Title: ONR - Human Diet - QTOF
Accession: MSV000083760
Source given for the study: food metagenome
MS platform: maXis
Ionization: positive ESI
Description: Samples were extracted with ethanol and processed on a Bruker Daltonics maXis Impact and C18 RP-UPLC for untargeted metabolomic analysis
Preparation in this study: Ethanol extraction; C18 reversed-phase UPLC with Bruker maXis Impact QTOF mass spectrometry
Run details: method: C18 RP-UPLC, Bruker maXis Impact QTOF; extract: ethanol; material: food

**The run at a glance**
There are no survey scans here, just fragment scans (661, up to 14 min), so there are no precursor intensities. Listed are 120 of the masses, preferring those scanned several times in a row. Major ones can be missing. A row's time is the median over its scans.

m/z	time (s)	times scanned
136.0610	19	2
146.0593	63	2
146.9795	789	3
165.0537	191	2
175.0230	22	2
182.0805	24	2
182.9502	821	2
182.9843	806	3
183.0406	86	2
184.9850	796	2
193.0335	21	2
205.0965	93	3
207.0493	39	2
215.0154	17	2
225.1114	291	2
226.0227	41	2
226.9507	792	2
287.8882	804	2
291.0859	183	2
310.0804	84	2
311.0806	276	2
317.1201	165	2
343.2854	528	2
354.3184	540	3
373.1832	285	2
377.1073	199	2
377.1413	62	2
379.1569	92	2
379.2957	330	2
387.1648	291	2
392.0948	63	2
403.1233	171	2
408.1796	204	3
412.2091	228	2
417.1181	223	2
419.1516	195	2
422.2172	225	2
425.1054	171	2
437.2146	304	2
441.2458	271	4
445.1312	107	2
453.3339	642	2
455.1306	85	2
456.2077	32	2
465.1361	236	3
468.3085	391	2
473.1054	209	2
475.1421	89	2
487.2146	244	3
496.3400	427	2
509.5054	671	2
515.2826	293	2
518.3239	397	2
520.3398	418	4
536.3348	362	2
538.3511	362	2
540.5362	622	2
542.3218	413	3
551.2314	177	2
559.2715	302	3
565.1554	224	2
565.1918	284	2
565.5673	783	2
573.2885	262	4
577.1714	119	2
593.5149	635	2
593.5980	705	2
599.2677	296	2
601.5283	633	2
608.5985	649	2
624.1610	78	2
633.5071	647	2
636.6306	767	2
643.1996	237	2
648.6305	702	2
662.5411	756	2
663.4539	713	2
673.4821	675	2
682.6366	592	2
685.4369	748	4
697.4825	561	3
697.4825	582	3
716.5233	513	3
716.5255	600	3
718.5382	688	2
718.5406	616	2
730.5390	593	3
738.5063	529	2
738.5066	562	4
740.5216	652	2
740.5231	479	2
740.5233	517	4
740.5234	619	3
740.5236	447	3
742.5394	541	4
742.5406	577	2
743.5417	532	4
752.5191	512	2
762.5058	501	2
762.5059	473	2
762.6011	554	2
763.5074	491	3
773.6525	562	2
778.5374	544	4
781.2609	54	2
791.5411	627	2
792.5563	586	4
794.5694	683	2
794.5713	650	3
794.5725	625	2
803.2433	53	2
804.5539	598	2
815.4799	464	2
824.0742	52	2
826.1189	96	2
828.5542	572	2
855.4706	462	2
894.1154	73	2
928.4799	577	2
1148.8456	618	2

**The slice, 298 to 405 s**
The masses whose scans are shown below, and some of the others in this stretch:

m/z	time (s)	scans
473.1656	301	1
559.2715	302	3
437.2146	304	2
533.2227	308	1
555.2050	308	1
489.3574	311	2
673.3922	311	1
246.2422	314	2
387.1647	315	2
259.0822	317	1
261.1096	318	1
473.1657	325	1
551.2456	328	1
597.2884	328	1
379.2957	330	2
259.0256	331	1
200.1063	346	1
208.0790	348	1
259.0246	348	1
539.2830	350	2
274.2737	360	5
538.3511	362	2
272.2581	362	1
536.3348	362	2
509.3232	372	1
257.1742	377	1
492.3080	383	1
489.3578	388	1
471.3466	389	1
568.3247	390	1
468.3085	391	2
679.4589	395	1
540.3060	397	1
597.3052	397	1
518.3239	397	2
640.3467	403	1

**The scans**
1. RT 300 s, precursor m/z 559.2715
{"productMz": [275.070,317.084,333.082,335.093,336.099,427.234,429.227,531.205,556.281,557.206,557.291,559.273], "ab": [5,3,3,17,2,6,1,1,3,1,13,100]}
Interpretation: C25H44NaO12+; most likely C25H44O12 as [M+Na]+. No structure assigned.
Fragment ions:
  333.082 C13H17O10+
  427.234 C22H35O8+
  559.273 C25H44NaO12+ precursor

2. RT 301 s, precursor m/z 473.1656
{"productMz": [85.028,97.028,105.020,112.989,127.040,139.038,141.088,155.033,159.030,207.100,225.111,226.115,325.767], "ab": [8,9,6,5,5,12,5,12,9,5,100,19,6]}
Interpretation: C21H29O12+; most likely C21H28O12 as [M+H]+. No structure assigned. Likely class: Organooxygen compounds.
Fragment ions:
  85.028 C4H5O2+
  97.028 C5H5O2+
  127.040 C6H7O3+
  139.038 C7H7O3+
  155.033 C7H7O4+
  207.100 C12H15O3+
  225.111 C12H17O4+

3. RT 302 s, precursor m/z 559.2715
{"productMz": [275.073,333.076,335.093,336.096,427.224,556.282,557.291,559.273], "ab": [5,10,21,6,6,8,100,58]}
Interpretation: Composition C25H44NaO12+; not identified further. A better scan would help confirm this.

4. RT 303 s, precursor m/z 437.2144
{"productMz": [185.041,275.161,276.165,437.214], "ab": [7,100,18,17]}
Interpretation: C21H34NaO8+; most likely C21H34O8 as [M+Na]+. No structure assigned.
Fragment ions:
  185.041 C6H10NaO5+
  275.161 C15H24NaO3+
  437.214 C21H34NaO8+ precursor

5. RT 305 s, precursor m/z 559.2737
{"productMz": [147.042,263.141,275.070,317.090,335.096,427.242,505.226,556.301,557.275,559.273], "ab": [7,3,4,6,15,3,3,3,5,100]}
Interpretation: C25H44NaO12+; most likely C25H44O12 as [M+Na]+. No structure assigned. A better scan would help confirm this.

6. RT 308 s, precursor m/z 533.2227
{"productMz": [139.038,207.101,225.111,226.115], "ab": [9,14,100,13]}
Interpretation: Composition C24H37O13+; not identified further. Likely class: Organooxygen compounds.
Fragment ions:
  139.038 C7H7O3+
  207.101 C12H15O3+
  225.111 C12H17O4+

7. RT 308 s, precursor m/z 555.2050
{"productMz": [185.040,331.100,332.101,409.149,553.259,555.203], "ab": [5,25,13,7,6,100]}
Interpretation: C24H36NaO13+; most likely C24H36O13 as [M+Na]+. No structure assigned. Likely class: Organooxygen compounds. Another ion of the same compound would help confirm this.
Fragment ions:
  185.040 C6H10NaO5+
  555.203 C24H36NaO13+ precursor

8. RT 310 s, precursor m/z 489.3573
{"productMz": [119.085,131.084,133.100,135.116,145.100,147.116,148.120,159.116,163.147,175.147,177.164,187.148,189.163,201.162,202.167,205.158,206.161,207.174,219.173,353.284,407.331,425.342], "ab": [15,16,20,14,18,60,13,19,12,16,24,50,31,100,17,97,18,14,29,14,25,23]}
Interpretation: Level 3: C30H48O5 | [M+H]+ | euscaphic acid or isomer | CC1CCC2(C(=O)O)CCC3(C)C(=CCC4C5(C)CC(O)C(O)C(C)(C)C5CCC43C)C2C1(C)O Ambiguous: arjunic acid (CC1(C)CCC2(C(=O)O)CCC3(C)C(=CCC4C5(C)CC(O)C(O)C(C)(C)C5CCC43C)C2C1O) fits too. (Lipids and lipid-like molecules > Prenol lipids).
Fragment ions:
  119.085 C9H11+
  131.084 C10H11+
  133.100 C10H13+
  135.116 C10H15+
  145.100 C11H13+
  147.116 C11H15+
  159.116 C12H15+
  175.147 C13H19+
  177.164 C13H21+
  187.148 C14H19+
  189.163 C14H21+
  201.162 C15H21+
  205.158 C14H21O+
  207.174 C14H23O+
  219.173 C15H23O+
  407.331 C29H43O+
  425.342 C29H45O2+ (loss of CH2O2 + H2O)

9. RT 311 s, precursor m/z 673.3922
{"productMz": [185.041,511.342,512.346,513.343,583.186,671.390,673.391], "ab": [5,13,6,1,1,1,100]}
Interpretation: C36H58NaO10+; most likely C36H58O10 as [M+Na]+. No structure assigned. Likely class: Prenol lipids.
Possible structures for C36H58O10 [M+Na]+ (probability):
  Pedunculoside, CC1CCC2(C(=O)OC3OC(CO)C(O)C(O)C3O)CCC3(C)C(=CCC4C5(C)CCC(O)C(C)(CO)C5CCC43C)C2C1(C)O: 7%
  CC1C(CO)CCC2(C(=O)OC3OC(CO)C(O)C(O)C3O)CCC3(C)C(=CCC4C5(C)CC(O)C(O)C(C)(C)C5CCC43C)C12: 4%
  Rosamultin, CC1CCC2(C(=O)OC3OC(CO)C(O)C(O)C3O)CCC3(C)C(=CCC4C5(C)CC(O)C(O)C(C)(C)C5CCC43C)C2C1(C)O: 3%
  something else: 86%
Fragment ions:
  185.041 C6H10NaO5+
  513.343 C28H49O8+
  673.391 C36H58NaO10+ precursor

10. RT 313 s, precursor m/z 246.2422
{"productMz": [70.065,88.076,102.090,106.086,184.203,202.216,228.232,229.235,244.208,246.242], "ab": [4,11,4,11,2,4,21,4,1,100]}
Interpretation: Composition C14H32NO2+; not identified further. Likely class: Fatty Acyls.
Fragment ions:
  202.216 C12H28NO+ (loss of C2H4O)
  228.232 C14H30NO+ (loss of H2O)
  246.242 C14H32NO2+ precursor

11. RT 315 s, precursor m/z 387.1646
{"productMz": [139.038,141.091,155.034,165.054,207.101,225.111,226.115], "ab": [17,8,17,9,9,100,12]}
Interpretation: C18H27O9+; most likely C18H26O9 as [M+H]+. No structure assigned. Likely class: Organooxygen compounds.
Fragment ions:
  139.038 C7H7O3+
  141.091 C8H13O2+
  155.034 C7H7O4+
  165.054 C9H9O3+
  207.101 C12H15O3+
  225.111 C12H17O4+

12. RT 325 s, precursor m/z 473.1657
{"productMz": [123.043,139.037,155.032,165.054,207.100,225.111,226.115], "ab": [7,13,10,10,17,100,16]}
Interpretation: Composition C21H29O12+; not identified further. Likely class: Organooxygen compounds.
Fragment ions:
  123.043 C7H7O2+
  139.037 C7H7O3+
  155.032 C7H7O4+
  165.054 C9H9O3+
  207.100 C12H15O3+
  225.111 C12H17O4+

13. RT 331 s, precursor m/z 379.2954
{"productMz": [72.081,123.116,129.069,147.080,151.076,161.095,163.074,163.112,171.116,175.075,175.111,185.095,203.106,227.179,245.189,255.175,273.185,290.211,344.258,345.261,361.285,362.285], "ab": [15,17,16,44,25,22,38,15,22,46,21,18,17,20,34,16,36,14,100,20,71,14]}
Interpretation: Ion formula probably C22H39N2O3+.
Fragment ions:
  72.081 C4H10N+
  123.116 C9H15+
  129.069 C10H9+
  147.080 C10H11O+
  151.076 C9H11O2+
  161.095 C11H13O+
  163.074 C10H11O2+
  163.112 C11H15O+
  171.116 C13H15+
  175.075 C11H11O2+
  175.111 C12H15O+
  185.095 C13H13O+
  203.106 C13H15O2+
  245.189 C17H25O+
  290.211 C18H28NO2+ (loss of C4H11NO)
  344.258 C22H34NO2+ (loss of H2O + NH3)
  361.285 C22H37N2O2+ (loss of H2O)

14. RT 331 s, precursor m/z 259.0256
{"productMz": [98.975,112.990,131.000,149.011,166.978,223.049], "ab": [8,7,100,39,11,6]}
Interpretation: Reads as metal adduct ion.

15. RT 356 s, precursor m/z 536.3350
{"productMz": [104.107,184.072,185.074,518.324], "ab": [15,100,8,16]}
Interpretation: Tentatively the lipid LPC 18:2;O (C26H50NO8P, [M+H]+).
Fragment ions:
  104.107 C5H14NO+
  184.072 C5H15NO4P+
  518.324 C26H49NO7P+ (loss of H2O)

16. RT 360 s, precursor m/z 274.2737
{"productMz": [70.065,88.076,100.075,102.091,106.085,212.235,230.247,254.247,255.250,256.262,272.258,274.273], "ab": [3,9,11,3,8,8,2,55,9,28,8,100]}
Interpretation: Composition C16H36NO2+; not identified further.

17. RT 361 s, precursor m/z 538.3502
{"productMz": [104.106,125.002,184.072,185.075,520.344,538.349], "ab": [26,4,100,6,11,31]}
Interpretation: Likely the lipid LPC 18:1;O (C26H52NO8P, [M+H]+).
Fragment ions:
  104.106 C5H14NO+
  184.072 C5H15NO4P+
  538.349 C26H53NO8P+ precursor

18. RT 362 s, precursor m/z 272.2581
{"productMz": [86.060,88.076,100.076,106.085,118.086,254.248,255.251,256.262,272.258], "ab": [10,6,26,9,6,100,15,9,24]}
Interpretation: C16H34NO2+; most likely C16H33NO2 as [M+H]+. No structure assigned.
Possible structures for C16H33NO2 [M+H]+ (probability):
  CCCCCCCCCCCCN1CCOC(O)C1 (in silico): 11%
  something else: 89%
Fragment ions:
  86.060 C4H8NO+
  88.076 C4H10NO+
  100.076 C5H10NO+
  106.085 C4H12NO2+
  118.086 C5H12NO2+
  254.248 C16H32NO+ (loss of H2O)
  272.258 C16H34NO2+ precursor

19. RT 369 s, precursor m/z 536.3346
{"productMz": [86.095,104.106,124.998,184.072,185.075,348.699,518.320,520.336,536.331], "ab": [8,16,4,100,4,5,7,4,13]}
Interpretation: Tentatively the lipid LPC 18:2;O (C26H50NO8P, [M+H]+).
Fragment ions:
  86.095 C5H12N+
  104.106 C5H14NO+
  184.072 C5H15NO4P+
  518.320 C26H49NO7P+ (loss of H2O)
  536.331 C26H51NO8P+ precursor

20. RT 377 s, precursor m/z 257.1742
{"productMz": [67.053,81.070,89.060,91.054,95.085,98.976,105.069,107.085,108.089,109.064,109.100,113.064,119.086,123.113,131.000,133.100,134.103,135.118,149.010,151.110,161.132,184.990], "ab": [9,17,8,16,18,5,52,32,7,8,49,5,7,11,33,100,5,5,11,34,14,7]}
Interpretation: C14H25O4+; most likely C14H24O4 as [M+H]+. No structure assigned.
Fragment ions:
  67.053 C5H7+
  81.070 C6H9+
  91.054 C7H7+
  95.085 C7H11+
  105.069 C8H9+
  107.085 C8H11+
  109.064 C7H9O+
  109.100 C8H13+
  119.086 C9H11+
  133.100 C10H13+
  135.118 C10H15+
  151.110 C10H15O+
  161.132 C12H17+

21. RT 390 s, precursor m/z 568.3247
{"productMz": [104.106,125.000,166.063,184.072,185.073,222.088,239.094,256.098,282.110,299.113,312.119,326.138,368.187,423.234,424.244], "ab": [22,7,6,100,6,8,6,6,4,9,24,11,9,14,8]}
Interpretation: Tentatively the lipid PC 18:1;O2 (C26H50NO10P, [M+H]+).
Fragment ions:
  104.106 C5H14NO+
  125.000 C2H6O4P+
  184.072 C5H15NO4P+
  222.088 C8H17NO4P+
  256.098 C15H14NO3+
  299.113 C14H19O7+
  326.138 C12H25NO7P+
  423.234 C23H35O7+
  424.244 C19H39NO7P+

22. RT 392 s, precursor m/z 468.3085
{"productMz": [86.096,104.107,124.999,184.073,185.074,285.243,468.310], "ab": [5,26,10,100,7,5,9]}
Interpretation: lysophosphatidylcholine; LPC 14:0; C22H46NO7P; [M+H]+. The spectrum gives chain length, not branching or attachment site.
Fragment ions:
  86.096 C5H12N+
  104.107 C5H14NO+
  124.999 C2H6O4P+
  184.073 C5H15NO4P+
  285.243 C17H33O3+
  468.310 C22H47NO7P+ precursor

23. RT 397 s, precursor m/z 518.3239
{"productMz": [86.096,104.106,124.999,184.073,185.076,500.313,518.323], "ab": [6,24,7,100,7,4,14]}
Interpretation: lysophosphatidylcholine; LPC 18:3; C26H48NO7P; [M+H]+.
Fragment ions:
  86.096 C5H12N+
  104.106 C5H14NO+
  124.999 C2H6O4P+
  184.073 C5H15NO4P+
  500.313 C26H47NO6P+ (loss of H2O)
  518.323 C26H49NO7P+ precursor

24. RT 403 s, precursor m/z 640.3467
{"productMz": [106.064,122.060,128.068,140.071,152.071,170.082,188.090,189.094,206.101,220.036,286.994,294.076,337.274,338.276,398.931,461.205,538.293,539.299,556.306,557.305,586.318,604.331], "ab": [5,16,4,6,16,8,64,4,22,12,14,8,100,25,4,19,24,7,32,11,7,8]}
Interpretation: C29H55NO12P+; most likely C29H54NO12P as [M+H]+. No structure assigned. Likely class: Glycerophospholipids.
Possible structures for C29H54NO12P [M+H]+ (probability):
  CCCCCC=CCC=CCCCCCCCC(=O)OCC(O)COP(=O)(O)OCCNCC1(O)OCC(O)C(O)C1O: 44%
  CCCCCC=CCC=CCCCCCCCC(=O)OC(CO)COP(=O)(O)OCCNCC1(O)OCC(O)C(O)C1O: 27%
  Hexosyl LPE 18:2, CCCCCC=CCC=CCCCCCCCC(=O)OC(CO)COP(=O)(O)OCCNC1OC(CO)C(O)C(O)C1O: 6%
  something else: 23%
Fragment ions:
  106.064 C7H8N+
  122.060 C7H8NO+
  140.071 C7H10NO2+
  152.071 C8H10NO2+
  170.082 C8H12NO3+
  188.090 C8H14NO4+
  206.101 C8H16NO5+
  220.036 C7H11NO5P+
  294.076 C17H12NO4+
  337.274 C21H37O3+
  557.305 C25H50O11P+ (loss of C4H5NO)

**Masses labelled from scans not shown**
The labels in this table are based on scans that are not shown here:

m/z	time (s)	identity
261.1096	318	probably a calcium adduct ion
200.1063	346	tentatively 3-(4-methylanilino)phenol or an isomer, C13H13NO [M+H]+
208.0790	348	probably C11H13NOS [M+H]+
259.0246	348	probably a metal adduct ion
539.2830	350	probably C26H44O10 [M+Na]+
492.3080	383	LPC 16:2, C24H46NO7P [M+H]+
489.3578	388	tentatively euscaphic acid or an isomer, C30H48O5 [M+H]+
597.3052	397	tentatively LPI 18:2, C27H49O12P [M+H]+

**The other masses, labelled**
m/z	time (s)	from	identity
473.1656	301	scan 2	probably C21H28O12 [M+H]+
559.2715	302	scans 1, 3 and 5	probably C25H44O12 [M+Na]+
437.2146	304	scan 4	probably C21H34O8 [M+Na]+
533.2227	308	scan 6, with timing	probably [M+H]+ of the molecule that gives 555.2050 (C24H36O13)
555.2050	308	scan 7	probably C24H36O13 [M+Na]+
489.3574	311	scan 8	tentatively euscaphic acid or an isomer, C30H48O5 [M+H]+
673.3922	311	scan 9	probably C36H58O10 [M+Na]+
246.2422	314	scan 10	C14H32NO2+
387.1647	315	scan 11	probably C18H26O9 [M+H]+
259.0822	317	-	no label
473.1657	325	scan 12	C21H29O12+
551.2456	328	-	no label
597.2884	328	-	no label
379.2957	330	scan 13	tentatively C22H39N2O3+
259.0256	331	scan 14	probably a metal adduct ion
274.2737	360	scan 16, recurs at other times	probably C16H36NO2+ (perhaps background, or a peak's tail)
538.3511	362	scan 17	likely LPC 18:1;O, C26H52NO8P [M+H]+
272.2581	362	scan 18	probably C16H33NO2 [M+H]+
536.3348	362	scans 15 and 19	tentatively LPC 18:2;O, C26H50NO8P [M+H]+
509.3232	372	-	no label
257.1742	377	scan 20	probably C14H24O4 [M+H]+
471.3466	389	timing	probably [M+H-H2O]+ of the molecule that gives 489.3578 (tentatively euscaphic acid or an isomer)
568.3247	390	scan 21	tentatively PC 18:1;O2, C26H50NO10P [M+H]+
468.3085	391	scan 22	LPC 14:0, C22H46NO7P [M+H]+
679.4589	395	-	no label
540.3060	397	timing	probably [M+Na]+ of the molecule that gives 518.3239 (LPC 18:3)
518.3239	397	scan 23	LPC 18:3, C26H48NO7P [M+H]+
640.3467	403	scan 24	probably C29H54NO12P [M+H]+

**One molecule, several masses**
- At 308 s, 2 masses probably come from one molecule, C24H36O13: 555.2050 [M+Na]+ and 533.2227 [M+H]+.
- At 388 s, 2 masses probably come from one molecule, tentatively euscaphic acid or an isomer (C30H48O5): 489.3578 [M+H]+ and 471.3466 [M+H-H2O]+.
- At 397 s, 2 masses probably come from one molecule, LPC 18:3 (C26H48NO7P): 518.3239 [M+H]+ and 540.3060 [M+Na]+.